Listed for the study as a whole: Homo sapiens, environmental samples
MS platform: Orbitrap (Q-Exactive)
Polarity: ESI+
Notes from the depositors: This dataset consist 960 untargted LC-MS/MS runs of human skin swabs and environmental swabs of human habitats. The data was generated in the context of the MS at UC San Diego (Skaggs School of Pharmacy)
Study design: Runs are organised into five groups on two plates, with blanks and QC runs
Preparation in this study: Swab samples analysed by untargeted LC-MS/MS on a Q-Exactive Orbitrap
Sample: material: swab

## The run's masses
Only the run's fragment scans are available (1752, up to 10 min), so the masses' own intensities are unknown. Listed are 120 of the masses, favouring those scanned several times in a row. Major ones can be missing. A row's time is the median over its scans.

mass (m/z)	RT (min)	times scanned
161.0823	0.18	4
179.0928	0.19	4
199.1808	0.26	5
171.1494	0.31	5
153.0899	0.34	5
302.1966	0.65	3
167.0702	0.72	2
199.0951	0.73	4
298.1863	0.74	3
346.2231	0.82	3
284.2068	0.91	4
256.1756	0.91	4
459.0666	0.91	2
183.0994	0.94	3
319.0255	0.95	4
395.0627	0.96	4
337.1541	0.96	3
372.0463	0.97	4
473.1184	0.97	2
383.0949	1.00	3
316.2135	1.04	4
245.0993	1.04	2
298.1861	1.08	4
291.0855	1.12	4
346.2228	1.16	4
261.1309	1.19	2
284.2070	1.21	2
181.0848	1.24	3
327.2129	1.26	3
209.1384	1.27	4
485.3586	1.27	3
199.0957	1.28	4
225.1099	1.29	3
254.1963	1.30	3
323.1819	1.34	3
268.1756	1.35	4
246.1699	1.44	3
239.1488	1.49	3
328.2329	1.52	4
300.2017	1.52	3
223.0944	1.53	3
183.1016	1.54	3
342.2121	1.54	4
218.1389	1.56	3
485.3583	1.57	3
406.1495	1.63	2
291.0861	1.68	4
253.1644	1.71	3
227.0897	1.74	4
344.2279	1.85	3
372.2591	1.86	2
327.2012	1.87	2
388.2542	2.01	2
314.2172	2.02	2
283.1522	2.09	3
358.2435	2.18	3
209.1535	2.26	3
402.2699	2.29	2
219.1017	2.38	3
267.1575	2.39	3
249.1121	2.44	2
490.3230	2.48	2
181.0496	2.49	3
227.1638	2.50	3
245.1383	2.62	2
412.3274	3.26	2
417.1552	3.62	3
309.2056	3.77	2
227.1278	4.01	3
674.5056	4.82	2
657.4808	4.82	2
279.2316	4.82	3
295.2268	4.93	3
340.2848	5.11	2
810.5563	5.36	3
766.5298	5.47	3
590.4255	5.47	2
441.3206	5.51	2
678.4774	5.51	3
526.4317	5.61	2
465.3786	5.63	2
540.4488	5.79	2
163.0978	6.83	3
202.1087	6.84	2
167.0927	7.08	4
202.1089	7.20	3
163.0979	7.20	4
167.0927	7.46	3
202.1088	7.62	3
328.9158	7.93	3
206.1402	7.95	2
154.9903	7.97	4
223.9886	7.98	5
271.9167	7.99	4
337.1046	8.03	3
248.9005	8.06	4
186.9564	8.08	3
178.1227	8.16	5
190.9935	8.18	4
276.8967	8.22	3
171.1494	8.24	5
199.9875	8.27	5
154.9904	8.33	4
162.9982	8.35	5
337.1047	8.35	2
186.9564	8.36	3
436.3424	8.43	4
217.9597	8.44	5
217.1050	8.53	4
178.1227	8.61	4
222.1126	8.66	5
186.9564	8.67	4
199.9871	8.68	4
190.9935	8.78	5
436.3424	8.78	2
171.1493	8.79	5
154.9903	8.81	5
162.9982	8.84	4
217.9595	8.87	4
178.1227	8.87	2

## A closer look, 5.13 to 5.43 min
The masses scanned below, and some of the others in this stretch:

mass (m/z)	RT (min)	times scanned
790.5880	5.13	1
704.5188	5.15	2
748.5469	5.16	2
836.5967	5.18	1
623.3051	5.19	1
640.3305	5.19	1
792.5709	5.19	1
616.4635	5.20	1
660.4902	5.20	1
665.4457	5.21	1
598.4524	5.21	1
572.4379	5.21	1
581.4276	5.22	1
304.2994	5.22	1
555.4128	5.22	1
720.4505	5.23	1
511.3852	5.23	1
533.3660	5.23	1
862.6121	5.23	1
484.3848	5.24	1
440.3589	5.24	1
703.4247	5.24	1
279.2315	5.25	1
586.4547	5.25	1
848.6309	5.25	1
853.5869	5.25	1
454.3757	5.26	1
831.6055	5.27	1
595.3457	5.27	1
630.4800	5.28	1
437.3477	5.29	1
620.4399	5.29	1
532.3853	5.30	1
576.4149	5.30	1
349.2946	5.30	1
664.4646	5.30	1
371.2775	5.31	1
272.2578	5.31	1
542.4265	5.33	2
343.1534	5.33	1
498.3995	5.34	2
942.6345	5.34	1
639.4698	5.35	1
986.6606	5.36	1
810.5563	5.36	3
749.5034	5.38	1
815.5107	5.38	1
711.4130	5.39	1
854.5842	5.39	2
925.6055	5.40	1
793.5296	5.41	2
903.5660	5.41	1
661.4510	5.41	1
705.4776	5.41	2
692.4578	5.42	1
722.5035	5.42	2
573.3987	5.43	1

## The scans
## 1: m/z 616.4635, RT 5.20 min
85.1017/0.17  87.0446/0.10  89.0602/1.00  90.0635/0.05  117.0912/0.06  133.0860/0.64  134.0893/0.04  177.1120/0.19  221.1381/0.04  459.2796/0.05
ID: [M+NH4]+ of C30H62O11; a weak lead is CCCCCCCCCCOCCOCCOCCOCCOCCOCCOCCOCCOCCOCCO or something close to it. Likely class: Organooxygen compounds.
Peak formulas, by exact mass:
  85.1017 = C6H13+
  87.0446 = C4H7O2+
  89.0602 = C4H9O2+
  117.0912 = C6H13O2+
  221.1381 = C10H21O5+
  459.2796 = C20H43O11+

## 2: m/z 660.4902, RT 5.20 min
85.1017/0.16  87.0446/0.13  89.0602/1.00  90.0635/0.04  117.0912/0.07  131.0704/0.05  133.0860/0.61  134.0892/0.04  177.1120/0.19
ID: [M+NH4]+ of C32H66O12; a weak lead is CCCCCCCCCCOCCOCCOCCOCCOCCOCCOCCOCCOCCOCCOCCO or something close to it. Likely class: Organooxygen compounds.
Peak formulas, by exact mass:
  85.1017 = C6H13+
  87.0446 = C4H7O2+
  89.0602 = C4H9O2+
  117.0912 = C6H13O2+
  131.0704 = C6H11O3+

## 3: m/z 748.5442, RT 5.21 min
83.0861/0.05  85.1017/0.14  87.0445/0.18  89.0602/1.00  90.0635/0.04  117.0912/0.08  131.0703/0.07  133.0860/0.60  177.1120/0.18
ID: C36H78NO14+; most likely C36H74O14 as [M+NH4]+. No structure assigned. A better scan would help confirm this.
Structure candidates for C36H74O14 [M+NH4]+, most likely first:
  CCCCCCCCCCOCCOCCOCCOCCOCCOCCOCCOCCOCCOCCOCCOCCOCCO (0.24)
  none of these (0.76)
Peak formulas, by exact mass:
  83.0861 = C6H11+
  85.1017 = C6H13+
  87.0445 = C4H7O2+
  89.0602 = C4H9O2+
  117.0912 = C6H13O2+
  131.0703 = C6H11O3+

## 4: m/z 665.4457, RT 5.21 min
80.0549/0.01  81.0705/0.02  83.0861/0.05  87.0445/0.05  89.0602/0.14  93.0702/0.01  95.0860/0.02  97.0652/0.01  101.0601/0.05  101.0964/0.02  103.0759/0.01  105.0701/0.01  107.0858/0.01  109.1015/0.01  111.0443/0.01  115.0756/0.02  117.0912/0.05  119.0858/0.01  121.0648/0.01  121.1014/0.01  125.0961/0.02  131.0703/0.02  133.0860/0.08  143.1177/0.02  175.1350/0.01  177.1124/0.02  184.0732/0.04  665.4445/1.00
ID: Comes out with scan 2, and the two masses fit one molecule, C32H66O12, as [M+NH4]+ there and [M+Na]+ here. So this ion is probably C32H66NaO12+.
Peak formulas, by exact mass:
  81.0705 = C6H9+
  83.0861 = C6H11+
  87.0445 = C4H7O2+
  89.0602 = C4H9O2+
  93.0702 = C7H9+
  95.0860 = C7H11+
  97.0652 = C6H9O+
  101.0601 = C5H9O2+
  101.0964 = C6H13O+
  103.0759 = C5H11O2+
  105.0701 = C8H9+
  107.0858 = C8H11+
  109.1015 = C8H13+
  111.0443 = C6H7O2+
  115.0756 = C6H11O2+
  117.0912 = C6H13O2+
  119.0858 = C9H11+
  121.0648 = C8H9O+
  121.1014 = C9H13+
  125.0961 = C8H13O+
  131.0703 = C6H11O3+
  665.4445 = C32H66NaO12+ (precursor)

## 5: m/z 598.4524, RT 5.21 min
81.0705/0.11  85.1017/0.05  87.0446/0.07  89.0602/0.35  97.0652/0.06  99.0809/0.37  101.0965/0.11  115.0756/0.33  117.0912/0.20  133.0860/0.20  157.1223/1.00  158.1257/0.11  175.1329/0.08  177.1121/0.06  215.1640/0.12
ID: C30H64NO10+; most likely C30H60O10 as [M+NH4]+. No structure assigned. Likely class: Organooxygen compounds.
Structure candidates for C30H60O10 [M+NH4]+, most likely first:
  C=CCOCC(C)OCC(C)OCC(C)OCC(C)OCC(C)OCC(C)OCC(C)OCC(C)OCC(C)O (in silico) (0.16)
  C=CCOC(C)COC(C)COC(C)COC(C)COC(C)COC(C)COC(C)COC(C)COC(C)CO (in silico) (0.04)
  1,5,9,13,17,21,25,29,33,37-decaoxacyclotetracontane, C1COCCCOCCCOCCCOCCCOCCCOCCCOCCCOCCCOCCCOC1 (0.03)
  none of these (0.77)
Peak formulas, by exact mass:
  81.0705 = C6H9+
  85.1017 = C6H13+
  87.0446 = C4H7O2+
  89.0602 = C4H9O2+
  97.0652 = C6H9O+
  99.0809 = C6H11O+
  101.0965 = C6H13O+
  115.0756 = C6H11O2+
  117.0912 = C6H13O2+
  157.1223 = C9H17O2+
  175.1329 = C9H19O3+
  215.1640 = C12H23O3+

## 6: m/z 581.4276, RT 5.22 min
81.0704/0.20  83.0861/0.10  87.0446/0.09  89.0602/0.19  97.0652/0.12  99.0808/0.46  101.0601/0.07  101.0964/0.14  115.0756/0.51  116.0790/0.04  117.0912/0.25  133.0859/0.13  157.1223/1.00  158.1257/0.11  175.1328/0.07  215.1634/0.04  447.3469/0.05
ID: Comes out with scan 5, and the two masses fit one molecule, C30H60O10, as [M+NH4]+ there and [M+H]+ here. So this ion is probably C30H61O10+.
Structure candidates for C30H60O10 [M+H]+, most likely first:
  C=CCOCC(C)OCC(C)OCC(C)OCC(C)OCC(C)OCC(C)OCC(C)OCC(C)OCC(C)O (in silico) (0.06)
  1,5,9,13,17,21,25,29,33,37-decaoxacyclotetracontane, C1COCCCOCCCOCCCOCCCOCCCOCCCOCCCOCCCOCCCOC1 (0.05)
  none of these (0.89)
Peak formulas, by exact mass:
  81.0704 = C6H9+
  83.0861 = C6H11+
  87.0446 = C4H7O2+
  89.0602 = C4H9O2+
  97.0652 = C6H9O+
  99.0808 = C6H11O+
  101.0601 = C5H9O2+
  101.0964 = C6H13O+
  115.0756 = C6H11O2+
  117.0912 = C6H13O2+
  157.1223 = C9H17O2+
  175.1328 = C9H19O3+
  447.3469 = C28H47O4+

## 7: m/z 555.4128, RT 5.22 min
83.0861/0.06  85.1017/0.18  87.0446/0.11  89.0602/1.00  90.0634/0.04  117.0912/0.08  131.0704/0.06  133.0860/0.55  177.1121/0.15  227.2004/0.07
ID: Fragments with one fitting formula: 117.0912 C6H13O2+, 89.0602 C4H9O2+, 87.0446 C4H7O2+, 85.1017 C6H13+, 83.0861 C6H11+. Often a marker: 89.0602 (polyethylene glycol unit); isomers are possible. Candidate ion formulas, none certain: C27H60N2O7P+ 0.11. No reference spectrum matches.

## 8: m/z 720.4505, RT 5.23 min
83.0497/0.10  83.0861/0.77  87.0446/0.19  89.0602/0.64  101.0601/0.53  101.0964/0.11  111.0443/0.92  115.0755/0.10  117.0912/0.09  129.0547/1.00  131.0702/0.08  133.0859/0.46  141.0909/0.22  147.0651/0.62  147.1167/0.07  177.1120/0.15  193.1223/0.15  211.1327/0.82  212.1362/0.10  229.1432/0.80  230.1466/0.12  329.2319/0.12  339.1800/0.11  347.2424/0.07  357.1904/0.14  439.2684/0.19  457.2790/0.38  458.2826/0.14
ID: C36H66NO13+; most likely C36H62O13 as [M+NH4]+. No structure assigned.
Structure candidates for C36H62O13 [M+NH4]+, most likely first:
  O=C(O)CCCCC(=O)OCCCCCCOC(=O)CCCCC(=O)OCCCCCCOC(=O)CCCCC(=O)OCCCCCCO (in silico) (0.12)
  none of these (0.88)
Peak formulas, by exact mass:
  83.0497 = C5H7O+
  83.0861 = C6H11+
  87.0446 = C4H7O2+
  89.0602 = C4H9O2+
  101.0601 = C5H9O2+
  101.0964 = C6H13O+
  111.0443 = C6H7O2+
  115.0755 = C6H11O2+
  117.0912 = C6H13O2+
  129.0547 = C6H9O3+
  131.0702 = C6H11O3+
  141.0909 = C8H13O2+
  147.0651 = C6H11O4+
  147.1167 = C11H15+
  193.1223 = C12H17O2+
  211.1327 = C12H19O3+
  229.1432 = C12H21O4+
  329.2319 = C18H33O5+
  339.1800 = C18H27O6+
  347.2424 = C18H35O6+
  357.1904 = C18H29O7+
  439.2684 = C24H39O7+
  457.2790 = C24H41O8+

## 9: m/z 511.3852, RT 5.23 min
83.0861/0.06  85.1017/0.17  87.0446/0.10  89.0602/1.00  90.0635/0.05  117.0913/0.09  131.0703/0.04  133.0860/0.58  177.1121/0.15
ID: Best ion formula, uncertain: C26H55O9+.
Structure candidates for C26H54O9 [M+H]+, most likely first:
  CCCCCCCCCCOCCOCCOCCOCCOCCOCCOCCOCCO (0.32)
  CC(C)CCCCCCCOCCOCCOCCOCCOCCOCCOCCOCCO (0.03)
  none of these (0.65)
Peak formulas, by exact mass:
  83.0861 = C6H11+
  85.1017 = C6H13+
  87.0446 = C4H7O2+
  89.0602 = C4H9O2+
  117.0913 = C6H13O2+
  131.0703 = C6H11O3+

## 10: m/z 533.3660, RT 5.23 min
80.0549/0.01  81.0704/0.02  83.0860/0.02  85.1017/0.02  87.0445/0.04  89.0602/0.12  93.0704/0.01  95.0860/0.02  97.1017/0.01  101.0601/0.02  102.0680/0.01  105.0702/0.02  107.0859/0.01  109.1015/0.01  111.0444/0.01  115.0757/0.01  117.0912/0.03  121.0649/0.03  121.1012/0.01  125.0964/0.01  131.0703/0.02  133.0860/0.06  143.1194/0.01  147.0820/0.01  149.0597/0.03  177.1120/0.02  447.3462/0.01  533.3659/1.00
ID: [M+Na]+ of C26H54O9; a weak lead is CCCCCCCCCCOCCOCCOCCOCCOCCOCCOCCOCCO or something close to it. Likely class: Organooxygen compounds. This ion alone may not settle the call.
Peak formulas, by exact mass:
  81.0704 = C6H9+
  83.0860 = C6H11+
  85.1017 = C6H13+
  87.0445 = C4H7O2+
  89.0602 = C4H9O2+
  93.0704 = C7H9+
  95.0860 = C7H11+
  97.1017 = C7H13+
  101.0601 = C5H9O2+
  105.0702 = C8H9+
  107.0859 = C8H11+
  109.1015 = C8H13+
  111.0444 = C6H7O2+
  115.0757 = C6H11O2+
  117.0912 = C6H13O2+
  121.0649 = C8H9O+
  121.1012 = C9H13+
  125.0964 = C8H13O+
  131.0703 = C6H11O3+
  149.0597 = C9H9O2+
  533.3659 = C26H54NaO9+ (precursor)

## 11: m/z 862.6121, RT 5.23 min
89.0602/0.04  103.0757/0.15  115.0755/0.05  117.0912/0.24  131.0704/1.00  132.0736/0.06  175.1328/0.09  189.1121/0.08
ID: Best ion formula, uncertain: C42H88NO16+.
Structure candidates for C42H84O16 [M+NH4]+, most likely first:
  CC(O)COC(C)COC(C)COC(C)COC(C)COC(C)COC(C)COC(C)COC(C)COC(C)COC(C)COC(C)COC(C)COC(C)C(=O)O (in silico) (0.08)
  CC(O)COC(C)COC(C)COC(C)COC(C)COC(C)COC(C)COC(C)COC(C)COC(C)COC(C)COC(C)COC(C)COCCC(=O)O (0.05)
  none of these (0.87)
Peak formulas, by exact mass:
  89.0602 = C4H9O2+
  103.0757 = C5H11O2+
  115.0755 = C6H11O2+
  117.0912 = C6H13O2+
  131.0704 = C6H11O3+
  175.1328 = C9H19O3+
  189.1121 = C9H17O4+

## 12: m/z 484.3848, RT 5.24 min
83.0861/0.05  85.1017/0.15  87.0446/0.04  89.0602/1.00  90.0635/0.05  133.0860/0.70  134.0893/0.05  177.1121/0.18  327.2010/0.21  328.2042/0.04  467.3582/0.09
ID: [M+NH4]+ of C24H50O8; a weak lead is CCCCCCCCCCOCCOCCOCCOCCOCCOCCOCCO or something close to it. Likely class: Organooxygen compounds.
Peak formulas, by exact mass:
  83.0861 = C6H11+
  85.1017 = C6H13+
  87.0446 = C4H7O2+
  89.0602 = C4H9O2+
  327.2010 = C14H31O8+
  467.3582 = C24H51O8+ (loss of NH3)

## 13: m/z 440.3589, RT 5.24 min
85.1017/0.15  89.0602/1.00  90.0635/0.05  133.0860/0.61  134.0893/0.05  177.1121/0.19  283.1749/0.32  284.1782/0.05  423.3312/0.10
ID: [M+NH4]+ of C22H46O7; a weak lead is CCCCCCCCCCOCCOCCOCCOCCOCCOCCO or something close to it. Likely class: Organooxygen compounds.
Structure candidates for C22H46O7 [M+NH4]+, most likely first:
  CCCCCCCCCCOCCOCCOCCOCCOCCOCCO (0.40)
  CC(C)CCCCCCCOCCOCCOCCOCCOCCOCCO (0.06)
  none of these (0.54)
Peak formulas, by exact mass:
  85.1017 = C6H13+
  89.0602 = C4H9O2+
  283.1749 = C12H27O7+
  423.3312 = C22H47O7+ (loss of NH3)

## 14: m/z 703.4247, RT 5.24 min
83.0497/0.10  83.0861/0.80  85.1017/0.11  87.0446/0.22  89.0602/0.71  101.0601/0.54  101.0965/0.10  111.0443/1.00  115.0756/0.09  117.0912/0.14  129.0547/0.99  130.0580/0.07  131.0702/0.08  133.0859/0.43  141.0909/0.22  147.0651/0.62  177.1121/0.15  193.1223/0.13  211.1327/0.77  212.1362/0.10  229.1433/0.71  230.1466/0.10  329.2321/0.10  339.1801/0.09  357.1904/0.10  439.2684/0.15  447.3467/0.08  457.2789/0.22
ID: Comes out with scan 8, and the two masses fit one molecule, C36H62O13, as [M+NH4]+ there and [M+H]+ here. That would make the ion C36H63O13+.
Peak formulas, by exact mass:
  83.0497 = C5H7O+
  83.0861 = C6H11+
  85.1017 = C6H13+
  87.0446 = C4H7O2+
  89.0602 = C4H9O2+
  101.0601 = C5H9O2+
  101.0965 = C6H13O+
  111.0443 = C6H7O2+
  115.0756 = C6H11O2+
  117.0912 = C6H13O2+
  129.0547 = C6H9O3+
  131.0702 = C6H11O3+
  141.0909 = C8H13O2+
  147.0651 = C6H11O4+
  193.1223 = C12H17O2+
  211.1327 = C12H19O3+
  229.1433 = C12H21O4+
  329.2321 = C18H33O5+
  339.1801 = C18H27O6+
  357.1904 = C18H29O7+
  439.2684 = C24H39O7+
  447.3467 = C28H47O4+
  457.2789 = C24H41O8+

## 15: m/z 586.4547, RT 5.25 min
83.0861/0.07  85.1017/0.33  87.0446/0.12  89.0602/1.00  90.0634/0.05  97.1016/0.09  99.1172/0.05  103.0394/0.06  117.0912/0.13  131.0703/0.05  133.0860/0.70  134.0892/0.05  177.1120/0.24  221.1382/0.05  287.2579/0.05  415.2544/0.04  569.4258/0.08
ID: [M+NH4]+ of C29H60O10; a weak lead is CCCCCCCCCCCOCCOCCOCCOCCOCCOCCOCCOCCOCCO or something close to it.
Peak formulas, by exact mass:
  83.0861 = C6H11+
  85.1017 = C6H13+
  87.0446 = C4H7O2+
  89.0602 = C4H9O2+
  97.1016 = C7H13+
  99.1172 = C7H15+
  103.0394 = C4H7O3+
  117.0912 = C6H13O2+
  131.0703 = C6H11O3+
  221.1382 = C10H21O5+
  287.2579 = C17H35O3+
  415.2544 = C18H39O10+
  569.4258 = C29H61O10+ (loss of NH3)

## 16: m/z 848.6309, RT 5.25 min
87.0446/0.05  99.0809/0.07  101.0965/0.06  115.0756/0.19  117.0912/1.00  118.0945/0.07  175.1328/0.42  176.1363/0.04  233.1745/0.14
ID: Likely CC(O)COC(C)COC(C)COC(C)COC(C)COC(C)COC(C)COC(C)COC(C)COC(C)COC(C)COC(C)COC(C)COC(C)CO (C42H86O15, [M+NH4]+). Likely class: Organooxygen compounds.
Structure candidates for C42H86O15 [M+NH4]+, most likely first:
  CC(O)COC(C)COC(C)COC(C)COC(C)COC(C)COC(C)COC(C)COC(C)COC(C)COC(C)COC(C)COC(C)COC(C)CO (0.78)
  none of these (0.22)
Peak formulas, by exact mass:
  87.0446 = C4H7O2+
  99.0809 = C6H11O+
  101.0965 = C6H13O+
  115.0756 = C6H11O2+
  117.0912 = C6H13O2+
  175.1328 = C9H19O3+
  233.1745 = C12H25O4+

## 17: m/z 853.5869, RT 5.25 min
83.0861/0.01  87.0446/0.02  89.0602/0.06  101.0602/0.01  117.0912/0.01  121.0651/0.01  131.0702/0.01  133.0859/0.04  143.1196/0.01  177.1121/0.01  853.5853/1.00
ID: Comes out with scan 16, and together they fit one molecule, C42H86O15, as [M+NH4]+ there and [M+Na]+ here. [M+Na]+ of C42H86O15; best candidate, uncertain: CC(O)COC(C)COC(C)COC(C)COC(C)COC(C)COC(C)COC(C)COC(C)COC(C)COC(C)COC(C)COC(C)COC(C)CO. Likely class: Organooxygen compounds. This ion alone may not settle the call.
Peak formulas, by exact mass:
  83.0861 = C6H11+
  87.0446 = C4H7O2+
  89.0602 = C4H9O2+
  101.0602 = C5H9O2+
  117.0912 = C6H13O2+
  121.0651 = C8H9O+
  131.0702 = C6H11O3+
  853.5853 = C42H86NaO15+ (precursor)

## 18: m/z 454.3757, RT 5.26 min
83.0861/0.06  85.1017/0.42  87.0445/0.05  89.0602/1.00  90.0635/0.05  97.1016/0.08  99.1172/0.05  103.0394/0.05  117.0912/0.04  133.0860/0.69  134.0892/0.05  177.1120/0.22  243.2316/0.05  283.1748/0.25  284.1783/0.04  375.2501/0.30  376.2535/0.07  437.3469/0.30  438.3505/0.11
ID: [M+NH4]+ of C23H48O7; a weak lead is CCCCCCCCCCCOCCOCCOCCOCCOCCOCCO or something close to it.
Peak formulas, by exact mass:
  83.0861 = C6H11+
  85.1017 = C6H13+
  87.0445 = C4H7O2+
  89.0602 = C4H9O2+
  97.1016 = C7H13+
  99.1172 = C7H15+
  103.0394 = C4H7O3+
  117.0912 = C6H13O2+
  243.2316 = C15H31O2+
  283.1748 = C12H27O7+
  437.3469 = C23H49O7+ (loss of NH3)

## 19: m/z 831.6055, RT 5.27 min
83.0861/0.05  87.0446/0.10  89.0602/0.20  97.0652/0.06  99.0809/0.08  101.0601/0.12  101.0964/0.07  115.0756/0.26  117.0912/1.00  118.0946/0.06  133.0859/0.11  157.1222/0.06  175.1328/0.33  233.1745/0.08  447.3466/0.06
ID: Elutes with scan 16, and together they fit one molecule, C42H86O15, as [M+NH4]+ there and [M+H]+ here. [M+H]+ of C42H86O15; best candidate, uncertain: CC(O)COC(C)COC(C)COC(C)COC(C)COC(C)COC(C)COC(C)COC(C)COC(C)COC(C)COC(C)COC(C)COC(C)CO. Likely class: Organooxygen compounds. A better scan would help confirm this.
Structure candidates for C42H86O15 [M+H]+, most likely first:
  CC(O)COC(C)COC(C)COC(C)COC(C)COC(C)COC(C)COC(C)COC(C)COC(C)COC(C)COC(C)COC(C)COC(C)CO (0.65)
  OCCCOCCCOCCCOCCCOCCCOCCCOCCCOCCCOCCCOCCCOCCCOCCCOCCCOCCCO (0.03)
  none of these (0.32)
Peak formulas, by exact mass:
  83.0861 = C6H11+
  87.0446 = C4H7O2+
  89.0602 = C4H9O2+
  97.0652 = C6H9O+
  99.0809 = C6H11O+
  101.0601 = C5H9O2+
  101.0964 = C6H13O+
  115.0756 = C6H11O2+
  117.0912 = C6H13O2+
  157.1222 = C9H17O2+
  175.1328 = C9H19O3+
  233.1745 = C12H25O4+
  447.3466 = C28H47O4+

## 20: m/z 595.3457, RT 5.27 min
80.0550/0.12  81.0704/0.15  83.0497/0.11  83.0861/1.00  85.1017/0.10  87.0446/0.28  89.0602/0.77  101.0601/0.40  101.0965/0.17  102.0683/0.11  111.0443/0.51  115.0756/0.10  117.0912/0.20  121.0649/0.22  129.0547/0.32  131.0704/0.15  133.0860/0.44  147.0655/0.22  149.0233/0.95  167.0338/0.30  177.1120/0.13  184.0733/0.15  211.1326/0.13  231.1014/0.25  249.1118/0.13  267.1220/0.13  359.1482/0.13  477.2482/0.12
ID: Best ion formula, uncertain: C30H52NaO10+. This ion alone may not settle the call.
Peak formulas, by exact mass:
  81.0704 = C6H9+
  83.0497 = C5H7O+
  83.0861 = C6H11+
  85.1017 = C6H13+
  87.0446 = C4H7O2+
  89.0602 = C4H9O2+
  101.0601 = C5H9O2+
  101.0965 = C6H13O+
  111.0443 = C6H7O2+
  115.0756 = C6H11O2+
  117.0912 = C6H13O2+
  121.0649 = C8H9O+
  129.0547 = C6H9O3+
  131.0704 = C6H11O3+
  147.0655 = C6H11O4+
  149.0233 = C8H5O3+
  167.0338 = C8H7O4+
  211.1326 = C12H19O3+
  231.1014 = C14H15O3+
  249.1118 = C14H17O4+
  477.2482 = C24H38NaO8+

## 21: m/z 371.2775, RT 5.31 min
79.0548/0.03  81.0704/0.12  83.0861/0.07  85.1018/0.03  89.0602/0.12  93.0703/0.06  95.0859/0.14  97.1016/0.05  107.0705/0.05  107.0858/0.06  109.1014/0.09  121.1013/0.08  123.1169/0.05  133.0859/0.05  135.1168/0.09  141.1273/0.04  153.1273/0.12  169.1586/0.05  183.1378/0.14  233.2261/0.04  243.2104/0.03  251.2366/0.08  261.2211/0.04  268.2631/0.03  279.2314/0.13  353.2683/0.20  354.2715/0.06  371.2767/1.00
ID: C19H40NaO5+; most likely C19H40O5 as [M+Na]+. No structure assigned. Likely class: Organooxygen compounds. This ion alone may not settle the call.
Peak formulas, by exact mass:
  79.0548 = C6H7+
  81.0704 = C6H9+
  83.0861 = C6H11+
  85.1018 = C6H13+
  93.0703 = C7H9+
  95.0859 = C7H11+
  97.1016 = C7H13+
  107.0705 = C4H11O3+
  107.0858 = C8H11+
  109.1014 = C8H13+
  121.1013 = C9H13+
  123.1169 = C9H15+
  135.1168 = C10H15+
  141.1273 = C9H17O+
  153.1273 = C10H17O+
  169.1586 = C11H21O+
  183.1378 = C11H19O2+
  233.2261 = C17H29+
  243.2104 = C18H27+
  251.2366 = C17H31O+
  261.2211 = C18H29O+
  353.2683 = C19H38NaO4+ (loss of H2O)
  371.2767 = C19H40NaO5+ (precursor)

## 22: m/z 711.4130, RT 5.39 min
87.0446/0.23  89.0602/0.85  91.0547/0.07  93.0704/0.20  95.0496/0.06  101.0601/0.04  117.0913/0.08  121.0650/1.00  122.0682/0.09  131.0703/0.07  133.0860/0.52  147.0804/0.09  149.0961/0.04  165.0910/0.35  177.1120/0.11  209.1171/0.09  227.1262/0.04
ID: [M+H]+ of C34H62O15; best candidate, uncertain: OCCOCCOCCOCCOCCOCCOCCOCCOCCOCCOCCOCCOCCOCCOc1ccccc1. Likely class: Phenol ethers.
Structure candidates for C34H62O15 [M+H]+, most likely first:
  OCCOCCOCCOCCOCCOCCOCCOCCOCCOCCOCCOCCOCCOCCOc1ccccc1 (0.62)
  none of these (0.38)
Peak formulas, by exact mass:
  87.0446 = C4H7O2+
  89.0602 = C4H9O2+
  91.0547 = C7H7+
  93.0704 = C7H9+
  95.0496 = C6H7O+
  101.0601 = C5H9O2+
  117.0913 = C6H13O2+
  121.0650 = C8H9O+
  131.0703 = C6H11O3+
  147.0804 = C10H11O+
  149.0961 = C10H13O+
  165.0910 = C10H13O2+
  209.1171 = C12H17O3+

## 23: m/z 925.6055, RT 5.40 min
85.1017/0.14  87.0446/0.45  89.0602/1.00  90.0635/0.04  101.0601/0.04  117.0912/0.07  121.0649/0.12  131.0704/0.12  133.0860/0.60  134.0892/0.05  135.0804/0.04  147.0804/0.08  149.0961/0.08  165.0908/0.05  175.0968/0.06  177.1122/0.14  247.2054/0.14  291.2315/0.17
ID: [M+H]+ of C47H88O17; best candidate, uncertain: CCCCCCCCCc1ccc(OCCOCCOCCOCCOCCOCCOCCOCCOCCOCCOCCOCCOCCOCCOCCOCCO)cc1.
Structure candidates for C47H88O17 [M+H]+, most likely first:
  CCCCCCCCCc1ccc(OCCOCCOCCOCCOCCOCCOCCOCCOCCOCCOCCOCCOCCOCCOCCOCCO)cc1 (0.57)
  none of these (0.43)
Peak formulas, by exact mass:
  85.1017 = C6H13+
  87.0446 = C4H7O2+
  89.0602 = C4H9O2+
  101.0601 = C5H9O2+
  117.0912 = C6H13O2+
  121.0649 = C8H9O+
  131.0704 = C6H11O3+
  135.0804 = C9H11O+
  147.0804 = C10H11O+
  149.0961 = C10H13O+
  165.0908 = C10H13O2+
  175.0968 = C8H15O4+
  247.2054 = C17H27O+
  291.2315 = C19H31O2+

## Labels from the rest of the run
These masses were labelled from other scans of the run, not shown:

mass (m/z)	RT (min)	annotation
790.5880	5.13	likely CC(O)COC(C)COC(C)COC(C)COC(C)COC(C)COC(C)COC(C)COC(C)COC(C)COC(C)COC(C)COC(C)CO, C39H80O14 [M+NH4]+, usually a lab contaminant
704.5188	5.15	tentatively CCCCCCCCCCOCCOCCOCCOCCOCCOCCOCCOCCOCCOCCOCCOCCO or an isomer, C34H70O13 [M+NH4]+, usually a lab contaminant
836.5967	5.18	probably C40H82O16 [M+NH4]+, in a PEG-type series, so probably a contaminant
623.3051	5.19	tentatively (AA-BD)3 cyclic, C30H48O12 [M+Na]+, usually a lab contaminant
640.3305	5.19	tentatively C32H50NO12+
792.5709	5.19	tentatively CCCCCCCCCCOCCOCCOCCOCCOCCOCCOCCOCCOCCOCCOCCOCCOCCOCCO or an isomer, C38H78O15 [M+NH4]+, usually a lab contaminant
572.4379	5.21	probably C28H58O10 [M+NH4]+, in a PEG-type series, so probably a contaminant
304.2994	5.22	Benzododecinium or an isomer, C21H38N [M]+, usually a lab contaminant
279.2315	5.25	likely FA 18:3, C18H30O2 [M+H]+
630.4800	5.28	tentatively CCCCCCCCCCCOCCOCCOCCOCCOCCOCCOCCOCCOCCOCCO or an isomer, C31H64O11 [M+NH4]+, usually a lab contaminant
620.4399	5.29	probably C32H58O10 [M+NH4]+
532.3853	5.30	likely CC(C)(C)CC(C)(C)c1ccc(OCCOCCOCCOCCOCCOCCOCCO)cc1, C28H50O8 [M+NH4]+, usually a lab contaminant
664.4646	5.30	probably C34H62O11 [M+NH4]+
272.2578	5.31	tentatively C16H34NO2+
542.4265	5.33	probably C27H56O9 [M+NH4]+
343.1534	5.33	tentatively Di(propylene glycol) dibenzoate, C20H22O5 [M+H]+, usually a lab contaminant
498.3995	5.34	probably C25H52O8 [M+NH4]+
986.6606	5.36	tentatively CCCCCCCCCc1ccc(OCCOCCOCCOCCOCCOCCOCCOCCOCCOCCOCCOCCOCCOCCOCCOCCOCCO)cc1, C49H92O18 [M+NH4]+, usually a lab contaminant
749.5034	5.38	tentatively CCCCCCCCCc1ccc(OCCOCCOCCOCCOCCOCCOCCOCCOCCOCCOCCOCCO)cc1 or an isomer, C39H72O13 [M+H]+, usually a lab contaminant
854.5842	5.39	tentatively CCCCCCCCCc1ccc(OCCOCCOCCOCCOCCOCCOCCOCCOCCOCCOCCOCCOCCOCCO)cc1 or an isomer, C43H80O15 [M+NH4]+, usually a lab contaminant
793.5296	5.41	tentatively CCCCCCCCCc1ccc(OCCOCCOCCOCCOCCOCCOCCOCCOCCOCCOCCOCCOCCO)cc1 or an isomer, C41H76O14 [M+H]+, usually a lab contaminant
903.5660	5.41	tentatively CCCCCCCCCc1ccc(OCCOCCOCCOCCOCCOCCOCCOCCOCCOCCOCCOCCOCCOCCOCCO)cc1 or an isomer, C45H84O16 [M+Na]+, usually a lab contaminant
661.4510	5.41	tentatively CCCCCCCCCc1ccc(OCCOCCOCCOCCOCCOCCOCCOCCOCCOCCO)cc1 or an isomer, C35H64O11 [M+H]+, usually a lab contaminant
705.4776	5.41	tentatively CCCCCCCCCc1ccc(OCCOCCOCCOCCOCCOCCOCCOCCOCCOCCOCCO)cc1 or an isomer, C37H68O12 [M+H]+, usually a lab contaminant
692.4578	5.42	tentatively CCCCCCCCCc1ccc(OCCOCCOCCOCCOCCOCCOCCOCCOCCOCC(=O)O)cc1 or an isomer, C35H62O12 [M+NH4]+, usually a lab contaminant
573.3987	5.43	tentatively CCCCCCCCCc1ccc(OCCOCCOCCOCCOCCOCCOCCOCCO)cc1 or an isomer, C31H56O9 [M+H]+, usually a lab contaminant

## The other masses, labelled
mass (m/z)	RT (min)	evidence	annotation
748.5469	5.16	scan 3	probably C36H74O14 [M+NH4]+, in a PEG-type series, so probably a contaminant
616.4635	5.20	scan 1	tentatively CCCCCCCCCCOCCOCCOCCOCCOCCOCCOCCOCCOCCOCCO or an isomer, C30H62O11 [M+NH4]+, usually a lab contaminant
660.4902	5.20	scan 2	tentatively CCCCCCCCCCOCCOCCOCCOCCOCCOCCOCCOCCOCCOCCOCCO or an isomer, C32H66O12 [M+NH4]+, usually a lab contaminant
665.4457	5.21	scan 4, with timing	probably [M+Na]+ of the molecule that gives 660.4902 (tentatively CCCCCCCCCCOCCOCCOCCOCCOCCOCCOCCOCCOCCOCCOCCO or an isomer), usually a lab contaminant
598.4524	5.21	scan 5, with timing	probably [M+NH4]+ of the molecule that gives 581.4276 (C30H60O10)
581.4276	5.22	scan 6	probably C30H60O10 [M+H]+
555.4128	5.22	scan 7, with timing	probably [M+H]+ of the molecule that gives 572.4379 (C28H58O10), in a PEG-type series, so probably a contaminant
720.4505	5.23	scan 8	probably C36H62O13 [M+NH4]+
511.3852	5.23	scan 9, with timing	probably [M+H]+ of the molecule that gives 533.3660 (tentatively CCCCCCCCCCOCCOCCOCCOCCOCCOCCOCCOCCO or an isomer), usually a lab contaminant
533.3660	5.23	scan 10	tentatively CCCCCCCCCCOCCOCCOCCOCCOCCOCCOCCOCCO or an isomer, C26H54O9 [M+Na]+, usually a lab contaminant
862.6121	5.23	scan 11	tentatively C42H88NO16+
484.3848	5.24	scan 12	tentatively CCCCCCCCCCOCCOCCOCCOCCOCCOCCOCCO or an isomer, C24H50O8 [M+NH4]+, usually a lab contaminant
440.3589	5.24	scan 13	tentatively CCCCCCCCCCOCCOCCOCCOCCOCCOCCO or an isomer, C22H46O7 [M+NH4]+, usually a lab contaminant
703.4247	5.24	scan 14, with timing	probably [M+H]+ of the molecule that gives 720.4505 (C36H62O13)
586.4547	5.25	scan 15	tentatively CCCCCCCCCCCOCCOCCOCCOCCOCCOCCOCCOCCOCCO or an isomer, C29H60O10 [M+NH4]+, usually a lab contaminant
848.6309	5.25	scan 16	likely CC(O)COC(C)COC(C)COC(C)COC(C)COC(C)COC(C)COC(C)COC(C)COC(C)COC(C)COC(C)COC(C)COC(C)CO, C42H86O15 [M+NH4]+, usually a lab contaminant
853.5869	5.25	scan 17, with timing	probably [M+Na]+ of the molecule that gives 848.6309 (C42H86O15), usually a lab contaminant
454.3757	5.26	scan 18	tentatively CCCCCCCCCCCOCCOCCOCCOCCOCCOCCO or an isomer, C23H48O7 [M+NH4]+, usually a lab contaminant
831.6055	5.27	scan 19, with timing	probably [M+H]+ of the molecule that gives 848.6309 (C42H86O15), usually a lab contaminant
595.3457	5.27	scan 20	tentatively C30H52NaO10+
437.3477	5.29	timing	probably [M+H]+ of the molecule that gives 454.3757 (tentatively CCCCCCCCCCCOCCOCCOCCOCCOCCOCCO or an isomer), usually a lab contaminant
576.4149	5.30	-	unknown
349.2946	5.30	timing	probably [M+H]+ of the molecule that gives 371.2775 (C19H40O5)
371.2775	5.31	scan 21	probably C19H40O5 [M+Na]+
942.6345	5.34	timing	probably [M+NH4]+ of the molecule that gives 925.6055 (C47H88O17), usually a lab contaminant
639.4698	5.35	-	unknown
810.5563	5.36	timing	probably [M+NH4]+ of the molecule that gives 793.5296 (C41H76O14), usually a lab contaminant
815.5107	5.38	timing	probably [M+Na]+ of the molecule that gives 793.5296 (C41H76O14), usually a lab contaminant
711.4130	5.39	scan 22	tentatively OCCOCCOCCOCCOCCOCCOCCOCCOCCOCCOCCOCCOCCOCCOc1ccccc1, C34H62O15 [M+H]+, usually a lab contaminant
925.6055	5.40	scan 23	tentatively CCCCCCCCCc1ccc(OCCOCCOCCOCCOCCOCCOCCOCCOCCOCCOCCOCCOCCOCCOCCOCCO)cc1, C47H88O17 [M+H]+, usually a lab contaminant
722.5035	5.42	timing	probably [M+NH4]+ of the molecule that gives 705.4776 (C37H68O12), usually a lab contaminant

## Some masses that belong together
- At 5.20 min, 2 masses probably come from one molecule, tentatively CCCCCCCCCCOCCOCCOCCOCCOCCOCCOCCOCCOCCOCCOCCO or an isomer (C32H66O12), usually a lab contaminant: 660.4902 [M+NH4]+ and 665.4457 [M+Na]+.
- At 5.21 min, 2 masses probably come from one molecule, C28H58O10, in a PEG-type series, so probably a contaminant: 572.4379 [M+NH4]+ and 555.4128 [M+H]+.
- At 5.22 min, 2 masses probably come from one molecule, C30H60O10: 581.4276 [M+H]+ and 598.4524 [M+NH4]+.
- At 5.23 min, 2 masses probably come from one molecule, C36H62O13: 720.4505 [M+NH4]+ and 703.4247 [M+H]+.
- At 5.23 min, 2 masses probably come from one molecule, tentatively CCCCCCCCCCOCCOCCOCCOCCOCCOCCOCCOCCO or an isomer (C26H54O9), usually a lab contaminant: 533.3660 [M+Na]+ and 511.3852 [M+H]+.
- At 5.25 min, 3 masses probably come from one molecule, likely CC(O)COC(C)COC(C)COC(C)COC(C)COC(C)COC(C)COC(C)COC(C)COC(C)COC(C)COC(C)COC(C)COC(C)CO (C42H86O15), usually a lab contaminant: 848.6309 [M+NH4]+, 831.6055 [M+H]+ and 853.5869 [M+Na]+.
- At 5.26 min, 2 masses probably come from one molecule, tentatively CCCCCCCCCCCOCCOCCOCCOCCOCCOCCO or an isomer (C23H48O7), usually a lab contaminant: 454.3757 [M+NH4]+ and 437.3477 [M+H]+.
- At 5.31 min, 2 masses probably come from one molecule, C19H40O5: 371.2775 [M+Na]+ and 349.2946 [M+H]+.
- At 5.40 min, 2 masses probably come from one molecule, tentatively CCCCCCCCCc1ccc(OCCOCCOCCOCCOCCOCCOCCOCCOCCOCCOCCOCCOCCOCCOCCOCCO)cc1 (C47H88O17), usually a lab contaminant: 925.6055 [M+H]+ and 942.6345 [M+NH4]+.
- At 5.41 min, 3 masses probably come from one molecule, tentatively CCCCCCCCCc1ccc(OCCOCCOCCOCCOCCOCCOCCOCCOCCOCCOCCOCCOCCO)cc1 or an isomer (C41H76O14), usually a lab contaminant: 793.5296 [M+H]+, 815.5107 [M+Na]+ and 810.5563 [M+NH4]+.
- At 5.41 min, 2 masses probably come from one molecule, tentatively CCCCCCCCCc1ccc(OCCOCCOCCOCCOCCOCCOCCOCCOCCOCCOCCO)cc1 or an isomer (C37H68O12), usually a lab contaminant: 705.4776 [M+H]+ and 722.5035 [M+NH4]+.